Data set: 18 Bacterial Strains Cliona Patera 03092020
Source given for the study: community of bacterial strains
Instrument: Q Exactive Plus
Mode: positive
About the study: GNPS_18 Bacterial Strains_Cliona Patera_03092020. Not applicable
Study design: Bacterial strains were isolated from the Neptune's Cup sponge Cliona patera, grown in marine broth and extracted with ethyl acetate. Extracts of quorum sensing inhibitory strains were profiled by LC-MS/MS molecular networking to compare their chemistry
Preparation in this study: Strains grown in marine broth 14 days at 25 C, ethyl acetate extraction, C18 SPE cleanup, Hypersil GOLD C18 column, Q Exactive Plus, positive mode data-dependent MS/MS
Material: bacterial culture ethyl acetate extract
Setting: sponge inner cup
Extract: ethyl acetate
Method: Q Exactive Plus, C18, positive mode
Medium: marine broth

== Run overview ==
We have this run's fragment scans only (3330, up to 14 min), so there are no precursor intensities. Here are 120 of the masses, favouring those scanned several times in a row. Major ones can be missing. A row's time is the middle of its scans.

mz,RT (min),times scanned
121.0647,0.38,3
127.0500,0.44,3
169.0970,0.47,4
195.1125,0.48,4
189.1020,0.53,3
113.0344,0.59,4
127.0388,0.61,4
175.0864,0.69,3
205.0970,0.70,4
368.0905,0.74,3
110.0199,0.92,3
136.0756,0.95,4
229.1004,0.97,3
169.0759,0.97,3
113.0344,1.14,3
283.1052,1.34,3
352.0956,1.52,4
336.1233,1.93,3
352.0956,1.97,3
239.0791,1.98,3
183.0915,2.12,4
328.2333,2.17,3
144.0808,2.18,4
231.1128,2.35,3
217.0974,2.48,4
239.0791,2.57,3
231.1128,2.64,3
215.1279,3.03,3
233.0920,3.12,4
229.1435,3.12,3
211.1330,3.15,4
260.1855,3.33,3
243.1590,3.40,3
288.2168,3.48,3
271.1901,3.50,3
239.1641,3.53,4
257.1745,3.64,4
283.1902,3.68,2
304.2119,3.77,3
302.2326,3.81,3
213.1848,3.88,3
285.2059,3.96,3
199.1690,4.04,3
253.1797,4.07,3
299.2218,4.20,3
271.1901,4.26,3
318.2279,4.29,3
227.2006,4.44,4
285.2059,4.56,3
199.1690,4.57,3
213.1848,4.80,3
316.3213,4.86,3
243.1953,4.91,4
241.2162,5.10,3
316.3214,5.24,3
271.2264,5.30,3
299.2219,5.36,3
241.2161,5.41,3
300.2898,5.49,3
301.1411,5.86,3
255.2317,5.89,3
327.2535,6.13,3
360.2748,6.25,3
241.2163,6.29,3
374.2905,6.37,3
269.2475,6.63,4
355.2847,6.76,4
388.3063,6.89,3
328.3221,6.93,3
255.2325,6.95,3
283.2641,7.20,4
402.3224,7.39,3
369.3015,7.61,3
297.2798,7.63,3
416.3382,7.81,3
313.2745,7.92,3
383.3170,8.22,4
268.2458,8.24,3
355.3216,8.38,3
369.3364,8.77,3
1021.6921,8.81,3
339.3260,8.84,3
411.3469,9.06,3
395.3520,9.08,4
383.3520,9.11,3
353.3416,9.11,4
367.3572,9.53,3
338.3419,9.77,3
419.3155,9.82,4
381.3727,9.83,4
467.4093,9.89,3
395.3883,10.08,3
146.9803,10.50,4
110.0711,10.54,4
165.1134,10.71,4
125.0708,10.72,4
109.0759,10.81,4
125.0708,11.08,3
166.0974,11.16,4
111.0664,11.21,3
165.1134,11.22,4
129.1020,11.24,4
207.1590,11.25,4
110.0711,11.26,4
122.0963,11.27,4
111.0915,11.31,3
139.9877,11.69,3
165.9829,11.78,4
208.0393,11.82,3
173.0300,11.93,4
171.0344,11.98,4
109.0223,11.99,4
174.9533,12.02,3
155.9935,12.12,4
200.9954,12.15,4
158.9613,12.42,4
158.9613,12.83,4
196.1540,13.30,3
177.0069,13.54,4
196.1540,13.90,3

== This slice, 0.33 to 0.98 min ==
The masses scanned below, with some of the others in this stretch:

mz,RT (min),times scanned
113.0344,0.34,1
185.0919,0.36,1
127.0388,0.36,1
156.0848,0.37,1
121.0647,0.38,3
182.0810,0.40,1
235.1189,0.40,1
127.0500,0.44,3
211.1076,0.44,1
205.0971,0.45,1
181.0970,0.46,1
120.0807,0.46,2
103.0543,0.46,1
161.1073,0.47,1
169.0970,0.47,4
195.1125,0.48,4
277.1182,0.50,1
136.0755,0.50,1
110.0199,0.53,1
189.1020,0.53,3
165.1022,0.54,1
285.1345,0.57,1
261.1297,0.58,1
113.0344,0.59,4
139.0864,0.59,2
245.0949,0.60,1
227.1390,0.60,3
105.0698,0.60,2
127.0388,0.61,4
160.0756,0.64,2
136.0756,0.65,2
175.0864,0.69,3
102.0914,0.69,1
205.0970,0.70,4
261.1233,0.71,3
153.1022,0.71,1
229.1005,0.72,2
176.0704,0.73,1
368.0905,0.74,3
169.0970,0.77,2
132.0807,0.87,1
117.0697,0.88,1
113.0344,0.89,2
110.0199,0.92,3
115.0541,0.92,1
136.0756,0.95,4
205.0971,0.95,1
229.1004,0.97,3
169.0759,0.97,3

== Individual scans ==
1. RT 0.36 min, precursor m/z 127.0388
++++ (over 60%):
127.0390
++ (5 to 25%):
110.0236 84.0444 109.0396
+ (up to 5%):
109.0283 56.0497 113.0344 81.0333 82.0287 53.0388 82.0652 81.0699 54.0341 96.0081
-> Composition C6H7O3+; not identified further.

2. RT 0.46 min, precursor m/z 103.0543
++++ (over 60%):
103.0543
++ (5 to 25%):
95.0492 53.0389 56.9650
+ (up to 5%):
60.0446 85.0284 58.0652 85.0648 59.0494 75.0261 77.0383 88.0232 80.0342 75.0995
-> Composition C8H7+; not identified further. This ion alone may not settle the call.

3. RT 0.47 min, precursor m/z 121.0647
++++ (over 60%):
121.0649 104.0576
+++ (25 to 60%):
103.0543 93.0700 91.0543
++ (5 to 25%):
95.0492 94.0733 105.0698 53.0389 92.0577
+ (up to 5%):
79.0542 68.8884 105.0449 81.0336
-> Composition C8H9O+; not identified further.
Assigned peaks:
  53.0389 C4H5+ (loss of C4H4O)
  79.0542 C6H7+ (loss of C2H2O)
  91.0543 C7H7+ (loss of CH2O)
  93.0700 C7H9+ (loss of CO)
  95.0492 C6H7O+ (loss of C2H2)
  103.0543 C8H7+ (loss of H2O)
  121.0649 C8H9O+ (precursor)

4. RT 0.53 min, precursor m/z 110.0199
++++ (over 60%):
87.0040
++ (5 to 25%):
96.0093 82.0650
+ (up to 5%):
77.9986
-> Reads as inorganic or metal-containing ion.

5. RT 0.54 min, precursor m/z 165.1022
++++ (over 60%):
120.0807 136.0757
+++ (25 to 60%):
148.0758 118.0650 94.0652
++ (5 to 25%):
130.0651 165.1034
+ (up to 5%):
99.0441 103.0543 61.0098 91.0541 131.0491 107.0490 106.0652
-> [M+H]+ of C9H12N2O, probably Kynuramine, NCCC(=O)c1ccccc1N.
Assigned peaks:
  94.0652 C6H8N+ (loss of C3H5NO)
  103.0543 C8H7+ (loss of CH6N2O)
  118.0650 C8H8N+ (loss of CH5NO)
  120.0807 C8H10N+ (loss of CH3NO)
  130.0651 C9H8N+ (loss of H2O + NH3)
  136.0757 C8H10NO+ (loss of CH3N)
  148.0758 C9H10NO+ (loss of NH3)
  165.1034 C9H13N2O+ (precursor)
Structure candidates for C9H12N2O [M+H]+, most likely first:
  Kynuramine, NCCC(=O)c1ccccc1N 78%
  something else 22%

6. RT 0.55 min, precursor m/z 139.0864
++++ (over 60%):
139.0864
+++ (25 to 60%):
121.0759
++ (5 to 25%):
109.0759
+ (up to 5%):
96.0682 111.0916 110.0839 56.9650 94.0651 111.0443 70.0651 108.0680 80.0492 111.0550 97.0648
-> Likely formula C7H10N2O ([M+H]+, ion C7H11N2O+).
Assigned peaks:
  70.0651 C4H8N+ (loss of C3H3NO)
  80.0492 C5H6N+ (loss of C2H5NO)
  94.0651 C6H8N+ (loss of CH3NO)
  109.0759 C6H9N2+ (loss of CH2O)
  111.0550 C5H7N2O+ (loss of C2H4)
  111.0916 C6H11N2+ (loss of CO)
  121.0759 C7H9N2+ (loss of H2O)
  139.0864 C7H11N2O+ (precursor)
Structure candidates for C7H10N2O [M+H]+, most likely first:
  2-(3-methylpyrazin-2-yl)ethanol, Cc1nccnc1CCO 30%
  2-(6-methylpyrazin-2-yl)ethanol, Cc1cncc(CCO)n1 21%
  2-(5-methylpyrazin-2-yl)ethanol, Cc1cnc(CCO)cn1 5%
  3-(2-methyl-1H-imidazol-5-yl)prop-2-en-1-ol, Cc1ncc(C=CCO)[nH]1 3%
  something else 41%

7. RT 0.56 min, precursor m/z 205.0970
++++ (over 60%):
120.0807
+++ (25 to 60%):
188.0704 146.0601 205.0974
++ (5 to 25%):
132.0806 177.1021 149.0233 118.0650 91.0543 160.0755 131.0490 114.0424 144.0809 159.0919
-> Composition C11H13N2O2+; not identified further. Class: Carboxylic acids and derivatives.
Assigned peaks:
  91.0543 C7H7+ (loss of C4H6N2O2)
  118.0650 C8H8N+ (loss of C3H5NO2)
  120.0807 C8H10N+ (loss of C3H3NO2)
  131.0490 C9H7O+ (loss of C2H6N2O)
  132.0806 C9H10N+ (loss of C2H3NO2)
  144.0809 C10H10N+ (loss of CH3NO2)
  146.0601 C9H8NO+ (loss of C2H5NO)
  159.0919 C10H11N2+ (loss of CH2O2)
  160.0755 C10H10NO+ (loss of CH3NO)
  177.1021 C10H13N2O+ (loss of CO)
  188.0704 C11H10NO2+ (loss of NH3)
  205.0974 C11H13N2O2+ (precursor)
Structure candidates for C11H12N2O2 [M+H]+, most likely first:
  O=C1CNC(=O)C(Cc2ccccc2)N1 25%
  something else 75%

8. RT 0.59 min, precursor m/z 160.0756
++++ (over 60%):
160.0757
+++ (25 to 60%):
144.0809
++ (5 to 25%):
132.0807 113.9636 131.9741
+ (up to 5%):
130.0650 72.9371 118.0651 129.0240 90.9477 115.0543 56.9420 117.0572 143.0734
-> Composition C10H10NO+; not identified further. May be an in-source fragment.

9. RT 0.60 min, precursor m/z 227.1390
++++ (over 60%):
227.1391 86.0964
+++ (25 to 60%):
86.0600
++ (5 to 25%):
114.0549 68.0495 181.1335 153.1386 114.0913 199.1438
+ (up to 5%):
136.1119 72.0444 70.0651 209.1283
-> cyclo(L-Leu-L-4-Hyp), C11H18N2O3, [M+H]+, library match (level 2). SMILES CC(C)CC1NC(=O)C2CC(O)CN2C1=O No standard was run, so an isomer is possible.
Assigned peaks:
  68.0495 C4H6N+ (loss of C7H13NO3)
  86.0600 C4H8NO+ (loss of C7H11NO2)
  86.0964 C5H12N+ (loss of C6H7NO3)
  114.0549 C5H8NO2+ (loss of C6H11NO)
  114.0913 C6H12NO+ (loss of C5H7NO2)
  136.1119 C9H14N+ (loss of C2H5NO3)
  153.1386 C9H17N2+ (loss of C2H2O3)
  181.1335 C10H17N2O+ (loss of CH2O2)
  199.1438 C10H19N2O2+ (loss of CO)
  227.1391 C11H19N2O3+ (precursor)

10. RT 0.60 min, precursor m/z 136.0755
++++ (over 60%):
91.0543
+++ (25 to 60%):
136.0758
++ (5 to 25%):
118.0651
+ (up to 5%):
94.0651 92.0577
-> Composition C8H10NO+; not identified further. Class: Benzene and substituted derivatives.
Assigned peaks:
  91.0543 C7H7+ (loss of CH3NO)
  118.0651 C8H8N+ (loss of H2O)
  136.0758 C8H10NO+ (precursor)

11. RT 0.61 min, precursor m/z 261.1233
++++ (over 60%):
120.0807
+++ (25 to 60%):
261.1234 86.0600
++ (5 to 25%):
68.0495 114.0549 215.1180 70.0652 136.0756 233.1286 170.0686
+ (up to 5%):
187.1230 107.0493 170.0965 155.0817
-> Likely formula C14H16N2O3 ([M+H]+, ion C14H17N2O3+). Class: Carboxylic acids and derivatives.
Assigned peaks:
  68.0495 C4H6N+ (loss of C10H11NO3)
  70.0652 C4H8N+ (loss of C10H9NO3)
  86.0600 C4H8NO+ (loss of C10H9NO2)
  107.0493 C7H7O+ (loss of C7H10N2O2)
  114.0549 C5H8NO2+ (loss of C9H9NO)
  120.0807 C8H10N+ (loss of C6H7NO3)
  136.0756 C8H10NO+ (loss of C6H7NO2)
  187.1230 C12H15N2+ (loss of C2H2O3)
  215.1180 C13H15N2O+ (loss of CH2O2)
  233.1286 C13H17N2O2+ (loss of CO)
  261.1234 C14H17N2O3+ (precursor)

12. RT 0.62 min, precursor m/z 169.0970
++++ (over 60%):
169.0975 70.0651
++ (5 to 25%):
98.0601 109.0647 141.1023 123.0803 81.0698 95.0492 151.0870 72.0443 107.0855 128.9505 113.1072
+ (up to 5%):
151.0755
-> Composition C8H13N2O2+; not identified further.
Assigned peaks:
  70.0651 C4H8N+ (loss of C4H5NO2)
  72.0443 C3H6NO+ (loss of C5H7NO)
  81.0698 C6H9+ (loss of C2H4N2O2)
  95.0492 C6H7O+ (loss of C2H6N2O)
  98.0601 C5H8NO+ (loss of C3H5NO)
  109.0647 C7H9O+ (loss of CH4N2O)
  113.1072 C6H13N2+ (loss of C2O2)
  141.1023 C7H13N2O+ (loss of CO)
  151.0870 C8H11N2O+ (loss of H2O)
  169.0975 C8H13N2O2+ (precursor)

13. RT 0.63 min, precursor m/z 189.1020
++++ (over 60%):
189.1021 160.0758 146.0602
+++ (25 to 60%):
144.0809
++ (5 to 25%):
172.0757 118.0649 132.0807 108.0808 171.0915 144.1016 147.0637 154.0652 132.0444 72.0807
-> Likely formula C11H12N2O ([M+H]+, ion C11H13N2O+).
Assigned peaks:
  108.0808 C7H10N+ (loss of C4H3NO)
  118.0649 C8H8N+ (loss of C3H5NO)
  132.0444 C8H6NO+ (loss of C3H7N)
  132.0807 C9H10N+ (loss of C2H3NO)
  144.0809 C10H10N+ (loss of CH3NO)
  146.0602 C9H8NO+ (loss of C2H5N)
  154.0652 C11H8N+ (loss of H2O + NH3)
  160.0758 C10H10NO+ (loss of CH3N)
  171.0915 C11H11N2+ (loss of H2O)
  172.0757 C11H10NO+ (loss of NH3)
  189.1021 C11H13N2O+ (precursor)
Structure candidates for C11H12N2O [M+H]+, most likely first:
  spiro[1H-indole-3,3'-pyrrolidine]-2-one, O=C1Nc2ccccc2C12CCNC2 36%
  1,2,3,3a,5,9b-hexahydropyrrolo[3,4-c]quinolin-4-one, O=C1Nc2ccccc2C2CNCC12 7%
  1,2,3,3a,4,9a-hexahydropyrrolo[3,4-b]quinolin-9-one, O=C1c2ccccc2NC2CNCC12 4%
  something else 53%

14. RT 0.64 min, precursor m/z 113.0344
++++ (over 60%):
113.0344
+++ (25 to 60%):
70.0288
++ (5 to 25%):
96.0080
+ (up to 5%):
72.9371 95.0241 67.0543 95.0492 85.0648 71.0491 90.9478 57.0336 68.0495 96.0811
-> Level 2: Uracil | C4H4N2O2 | [M+H]+ | O=c1cc[nH]c(=O)[nH]1.
Assigned peaks:
  70.0288 C3H4NO+ (loss of HNCO)
  95.0241 C4H3N2O+ (loss of H2O)
  96.0080 C4H2NO2+ (loss of NH3)
  113.0344 C4H5N2O2+ (precursor)

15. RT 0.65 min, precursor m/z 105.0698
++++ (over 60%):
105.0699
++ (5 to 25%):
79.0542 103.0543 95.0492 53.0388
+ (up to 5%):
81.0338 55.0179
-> Composition C8H9+; not identified further.
Assigned peaks:
  53.0388 C4H5+ (loss of C4H4)
  79.0542 C6H7+ (loss of C2H2)
  105.0699 C8H9+ (precursor)

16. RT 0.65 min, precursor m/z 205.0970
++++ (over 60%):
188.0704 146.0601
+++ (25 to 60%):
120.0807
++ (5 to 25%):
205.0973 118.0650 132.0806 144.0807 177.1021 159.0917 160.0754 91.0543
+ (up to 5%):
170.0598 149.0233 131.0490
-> Composition C11H13N2O2+; not identified further.
Assigned peaks:
  91.0543 C7H7+ (loss of C4H6N2O2)
  118.0650 C8H8N+ (loss of C3H5NO2)
  120.0807 C8H10N+ (loss of C3H3NO2)
  131.0490 C9H7O+ (loss of C2H6N2O)
  132.0806 C9H10N+ (loss of C2H3NO2)
  144.0807 C10H10N+ (loss of CH3NO2)
  146.0601 C9H8NO+ (loss of C2H5NO)
  159.0917 C10H11N2+ (loss of CH2O2)
  160.0754 C10H10NO+ (loss of CH3NO)
  170.0598 C11H8NO+ (loss of H2O + NH3)
  177.1021 C10H13N2O+ (loss of CO)
  188.0704 C11H10NO2+ (loss of NH3)
  205.0973 C11H13N2O2+ (precursor)
Structure candidates for C11H12N2O2 [M+H]+, most likely first:
  O=C1CNC(=O)C(Cc2ccccc2)N1 25%
  something else 75%

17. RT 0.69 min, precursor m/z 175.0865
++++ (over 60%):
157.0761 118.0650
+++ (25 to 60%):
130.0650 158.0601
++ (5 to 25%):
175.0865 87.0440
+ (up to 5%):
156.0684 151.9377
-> Likely formula C10H10N2O ([M+H]+, ion C10H11N2O+).
Assigned peaks:
  118.0650 C8H8N+ (loss of C2H3NO)
  130.0650 C9H8N+ (loss of CH3NO)
  157.0761 C10H9N2+ (loss of H2O)
  158.0601 C10H8NO+ (loss of NH3)
  175.0865 C10H11N2O+ (precursor)
Structure candidates for C10H10N2O [M+H]+, most likely first:
  2-amino-1-(1H-indol-3-yl)ethanone, NCC(=O)c1c[nH]c2ccccc12 30%
  something else 70%

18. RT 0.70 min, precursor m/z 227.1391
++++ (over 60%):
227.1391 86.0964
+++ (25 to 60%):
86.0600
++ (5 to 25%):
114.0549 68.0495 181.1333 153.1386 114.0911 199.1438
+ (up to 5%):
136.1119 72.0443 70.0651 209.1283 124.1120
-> C11H18N2O3, seen as [M+H]+. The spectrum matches cyclo(L-Leu-L-4-Hyp), CC(C)CC1NC(=O)C2CC(O)CN2C1=O (MSI level 2). No standard was run, so an isomer is possible. Class: Organic acids and derivatives / Carboxylic acids and derivatives.
Assigned peaks:
  68.0495 C4H6N+ (loss of C7H13NO3)
  86.0600 C4H8NO+ (loss of C7H11NO2)
  86.0964 C5H12N+ (loss of C6H7NO3)
  114.0549 C5H8NO2+ (loss of C6H11NO)
  114.0911 C6H12NO+ (loss of C5H7NO2)
  136.1119 C9H14N+ (loss of C2H5NO3)
  153.1386 C9H17N2+ (loss of C2H2O3)
  181.1333 C10H17N2O+ (loss of CH2O2)
  199.1438 C10H19N2O2+ (loss of CO)
  227.1391 C11H19N2O3+ (precursor)

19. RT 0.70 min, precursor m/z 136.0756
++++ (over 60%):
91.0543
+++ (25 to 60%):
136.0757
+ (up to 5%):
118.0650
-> Composition C8H10NO+; not identified further.
Assigned peaks:
  91.0543 C7H7+ (loss of CH3NO)
  136.0757 C8H10NO+ (precursor)

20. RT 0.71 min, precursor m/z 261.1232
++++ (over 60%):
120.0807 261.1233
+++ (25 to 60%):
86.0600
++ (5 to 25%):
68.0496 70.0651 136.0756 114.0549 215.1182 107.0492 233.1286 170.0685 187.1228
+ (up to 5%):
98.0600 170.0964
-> Likely formula C14H16N2O3 ([M+H]+, ion C14H17N2O3+). Class: Carboxylic acids and derivatives.
Assigned peaks:
  68.0496 C4H6N+ (loss of C10H11NO3)
  70.0651 C4H8N+ (loss of C10H9NO3)
  86.0600 C4H8NO+ (loss of C10H9NO2)
  107.0492 C7H7O+ (loss of C7H10N2O2)
  114.0549 C5H8NO2+ (loss of C9H9NO)
  120.0807 C8H10N+ (loss of C6H7NO3)
  136.0756 C8H10NO+ (loss of C6H7NO2)
  187.1228 C12H15N2+ (loss of C2H2O3)
  215.1182 C13H15N2O+ (loss of CH2O2)
  233.1286 C13H17N2O2+ (loss of CO)
  261.1233 C14H17N2O3+ (precursor)

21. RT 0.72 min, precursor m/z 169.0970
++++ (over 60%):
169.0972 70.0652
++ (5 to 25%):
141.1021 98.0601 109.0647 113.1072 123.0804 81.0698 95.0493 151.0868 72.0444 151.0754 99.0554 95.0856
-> Composition C8H13N2O2+; not identified further.
Assigned peaks:
  70.0652 C4H8N+ (loss of C4H5NO2)
  72.0444 C3H6NO+ (loss of C5H7NO)
  81.0698 C6H9+ (loss of C2H4N2O2)
  95.0493 C6H7O+ (loss of C2H6N2O)
  95.0856 C7H11+ (loss of CH2N2O2)
  98.0601 C5H8NO+ (loss of C3H5NO)
  99.0554 C4H7N2O+ (loss of C4H6O)
  109.0647 C7H9O+ (loss of CH4N2O)
  113.1072 C6H13N2+ (loss of C2O2)
  141.1021 C7H13N2O+ (loss of CO)
  151.0868 C8H11N2O+ (loss of H2O)
  169.0972 C8H13N2O2+ (precursor)

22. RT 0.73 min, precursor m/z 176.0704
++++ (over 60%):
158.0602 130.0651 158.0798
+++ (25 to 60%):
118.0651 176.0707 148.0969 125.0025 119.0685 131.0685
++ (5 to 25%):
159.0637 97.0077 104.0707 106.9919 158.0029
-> Likely formula C10H9NO2 ([M+H]+, ion C10H10NO2+).

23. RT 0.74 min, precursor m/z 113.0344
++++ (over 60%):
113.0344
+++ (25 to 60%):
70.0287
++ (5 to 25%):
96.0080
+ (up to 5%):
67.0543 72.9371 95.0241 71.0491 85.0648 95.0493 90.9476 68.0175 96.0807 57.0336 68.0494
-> Uracil, C4H4N2O2, [M+H]+, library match (level 2). SMILES O=c1cc[nH]c(=O)[nH]1 Stereochemistry is not determined.
Assigned peaks:
  70.0287 C3H4NO+ (loss of HNCO)
  95.0241 C4H3N2O+ (loss of H2O)
  96.0080 C4H2NO2+ (loss of NH3)
  113.0344 C4H5N2O2+ (precursor)

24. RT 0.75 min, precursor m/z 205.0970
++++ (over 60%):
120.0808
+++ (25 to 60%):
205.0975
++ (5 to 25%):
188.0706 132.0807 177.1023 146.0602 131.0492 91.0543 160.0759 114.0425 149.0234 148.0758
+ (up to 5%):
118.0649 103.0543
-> Composition C11H13N2O2+; not identified further. Class: Carboxylic acids and derivatives.
Assigned peaks:
  91.0543 C7H7+ (loss of C4H6N2O2)
  103.0543 C8H7+ (loss of C3H6N2O2)
  118.0649 C8H8N+ (loss of C3H5NO2)
  120.0808 C8H10N+ (loss of C3H3NO2)
  131.0492 C9H7O+ (loss of C2H6N2O)
  132.0807 C9H10N+ (loss of C2H3NO2)
  146.0602 C9H8NO+ (loss of C2H5NO)
  148.0758 C9H10NO+ (loss of C2H3NO)
  160.0759 C10H10NO+ (loss of CH3NO)
  177.1023 C10H13N2O+ (loss of CO)
  188.0706 C11H10NO2+ (loss of NH3)
  205.0975 C11H13N2O2+ (precursor)
Structure candidates for C11H12N2O2 [M+H]+, most likely first:
  O=C1CNC(=O)C(Cc2ccccc2)N1 25%
  something else 75%

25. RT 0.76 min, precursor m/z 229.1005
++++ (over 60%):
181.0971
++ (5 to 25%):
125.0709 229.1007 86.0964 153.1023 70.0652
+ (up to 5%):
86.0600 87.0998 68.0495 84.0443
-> Composition C10H17N2O2S+; not identified further.
Assigned peaks:
  70.0652 C4H8N+ (loss of C6H9NO2S)
  86.0964 C5H12N+ (loss of C5H5NO2S)
  125.0709 C6H9N2O+ (loss of C4H8OS)
  153.1023 C8H13N2O+ (loss of C2H4OS)
  181.0971 C9H13N2O2+ (loss of CH4S)
  229.1007 C10H17N2O2S+ (precursor)

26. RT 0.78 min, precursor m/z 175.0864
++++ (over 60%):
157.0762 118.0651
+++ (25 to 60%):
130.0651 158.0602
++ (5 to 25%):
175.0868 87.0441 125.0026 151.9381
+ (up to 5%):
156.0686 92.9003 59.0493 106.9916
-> Composition C10H11N2O+; not identified further.
Assigned peaks:
  118.0651 C8H8N+ (loss of C2H3NO)
  130.0651 C9H8N+ (loss of CH3NO)
  157.0762 C10H9N2+ (loss of H2O)
  158.0602 C10H8NO+ (loss of NH3)
  175.0868 C10H11N2O+ (precursor)

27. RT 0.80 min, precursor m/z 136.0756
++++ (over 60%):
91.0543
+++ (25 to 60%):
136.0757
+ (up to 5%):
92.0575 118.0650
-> Composition C8H10NO+; not identified further.
Assigned peaks:
  91.0543 C7H7+ (loss of CH3NO)
  136.0757 C8H10NO+ (precursor)

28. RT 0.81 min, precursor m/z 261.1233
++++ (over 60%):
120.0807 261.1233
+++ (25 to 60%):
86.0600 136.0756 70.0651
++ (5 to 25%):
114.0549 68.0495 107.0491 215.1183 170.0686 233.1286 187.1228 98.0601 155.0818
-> Composition C14H17N2O3+; not identified further. Class: Carboxylic acids and derivatives.
Assigned peaks:
  68.0495 C4H6N+ (loss of C10H11NO3)
  70.0651 C4H8N+ (loss of C10H9NO3)
  86.0600 C4H8NO+ (loss of C10H9NO2)
  98.0601 C5H8NO+ (loss of C9H9NO2)
  107.0491 C7H7O+ (loss of C7H10N2O2)
  114.0549 C5H8NO2+ (loss of C9H9NO)
  120.0807 C8H10N+ (loss of C6H7NO3)
  136.0756 C8H10NO+ (loss of C6H7NO2)
  155.0818 C7H11N2O2+ (loss of C7H6O)
  187.1228 C12H15N2+ (loss of C2H2O3)
  215.1183 C13H15N2O+ (loss of CH2O2)
  233.1286 C13H17N2O2+ (loss of CO)
  261.1233 C14H17N2O3+ (precursor)

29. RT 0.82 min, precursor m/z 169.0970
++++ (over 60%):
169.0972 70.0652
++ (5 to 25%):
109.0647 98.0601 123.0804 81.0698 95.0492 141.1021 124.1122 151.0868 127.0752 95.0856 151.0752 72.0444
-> Composition C8H13N2O2+; not identified further.
Assigned peaks:
  70.0652 C4H8N+ (loss of C4H5NO2)
  72.0444 C3H6NO+ (loss of C5H7NO)
  81.0698 C6H9+ (loss of C2H4N2O2)
  95.0492 C6H7O+ (loss of C2H6N2O)
  95.0856 C7H11+ (loss of CH2N2O2)
  98.0601 C5H8NO+ (loss of C3H5NO)
  109.0647 C7H9O+ (loss of CH4N2O)
  127.0752 C7H11O2+ (loss of CH2N2)
  141.1021 C7H13N2O+ (loss of CO)
  151.0868 C8H11N2O+ (loss of H2O)
  169.0972 C8H13N2O2+ (precursor)

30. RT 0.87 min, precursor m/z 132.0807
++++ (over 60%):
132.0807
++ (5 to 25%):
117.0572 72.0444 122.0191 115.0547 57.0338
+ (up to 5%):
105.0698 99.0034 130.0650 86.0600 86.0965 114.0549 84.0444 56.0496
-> Composition C9H10N+; not identified further.

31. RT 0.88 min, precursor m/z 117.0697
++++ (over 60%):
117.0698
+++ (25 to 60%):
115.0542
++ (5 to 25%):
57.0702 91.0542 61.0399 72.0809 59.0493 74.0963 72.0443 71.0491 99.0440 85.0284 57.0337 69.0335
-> Composition C9H9+; not identified further.

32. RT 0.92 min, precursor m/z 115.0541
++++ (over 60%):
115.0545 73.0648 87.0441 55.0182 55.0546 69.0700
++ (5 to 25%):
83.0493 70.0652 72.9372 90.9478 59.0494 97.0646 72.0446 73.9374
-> Unassigned.

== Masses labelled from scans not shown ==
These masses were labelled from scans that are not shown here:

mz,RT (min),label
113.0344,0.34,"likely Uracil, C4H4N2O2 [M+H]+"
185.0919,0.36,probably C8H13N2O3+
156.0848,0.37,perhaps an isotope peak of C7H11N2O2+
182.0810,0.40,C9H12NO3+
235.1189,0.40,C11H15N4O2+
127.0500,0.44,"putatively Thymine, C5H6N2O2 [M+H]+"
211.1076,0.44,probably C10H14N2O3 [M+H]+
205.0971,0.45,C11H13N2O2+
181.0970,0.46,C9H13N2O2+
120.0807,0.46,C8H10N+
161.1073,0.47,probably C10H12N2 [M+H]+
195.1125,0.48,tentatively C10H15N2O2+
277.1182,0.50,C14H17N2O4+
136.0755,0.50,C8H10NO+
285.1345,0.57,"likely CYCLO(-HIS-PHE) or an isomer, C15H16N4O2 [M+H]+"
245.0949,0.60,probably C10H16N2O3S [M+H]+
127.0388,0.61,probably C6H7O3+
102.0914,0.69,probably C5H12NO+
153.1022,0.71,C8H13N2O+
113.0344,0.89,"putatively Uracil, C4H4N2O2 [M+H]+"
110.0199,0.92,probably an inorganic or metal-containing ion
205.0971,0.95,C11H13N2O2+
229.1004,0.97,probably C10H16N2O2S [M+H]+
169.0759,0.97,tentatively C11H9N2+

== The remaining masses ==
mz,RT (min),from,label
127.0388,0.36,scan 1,probably C6H7O3+
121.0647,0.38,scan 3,C8H9O+
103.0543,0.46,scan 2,probably C8H7+
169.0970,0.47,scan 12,C8H13N2O2+
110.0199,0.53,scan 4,probably an inorganic or metal-containing ion
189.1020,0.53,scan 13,probably C11H12N2O [M+H]+
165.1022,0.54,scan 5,"likely Kynuramine, C9H12N2O [M+H]+"
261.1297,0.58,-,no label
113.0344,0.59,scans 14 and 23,"putatively Uracil, C4H4N2O2 [M+H]+"
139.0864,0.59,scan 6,probably C7H10N2O [M+H]+
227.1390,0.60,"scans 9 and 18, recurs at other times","putatively cyclo(L-Leu-L-4-Hyp) or an isomer, C11H18N2O3 [M+H]+ (perhaps background, or a peak's tail)"
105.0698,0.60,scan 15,C8H9+
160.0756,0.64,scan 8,probably C10H10NO+
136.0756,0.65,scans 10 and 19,C8H10NO+
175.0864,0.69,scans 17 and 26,probably C10H10N2O [M+H]+
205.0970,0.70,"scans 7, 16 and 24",C11H13N2O2+
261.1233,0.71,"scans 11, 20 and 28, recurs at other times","probably C14H16N2O3 [M+H]+ (perhaps background, or a peak's tail)"
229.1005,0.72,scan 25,C10H17N2O2S+
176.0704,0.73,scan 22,probably C10H9NO2 [M+H]+
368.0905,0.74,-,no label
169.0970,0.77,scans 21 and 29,C8H13N2O2+
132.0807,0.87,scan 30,probably C9H10N+
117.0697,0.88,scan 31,probably C9H9+
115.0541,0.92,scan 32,no label
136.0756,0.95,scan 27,C8H10NO+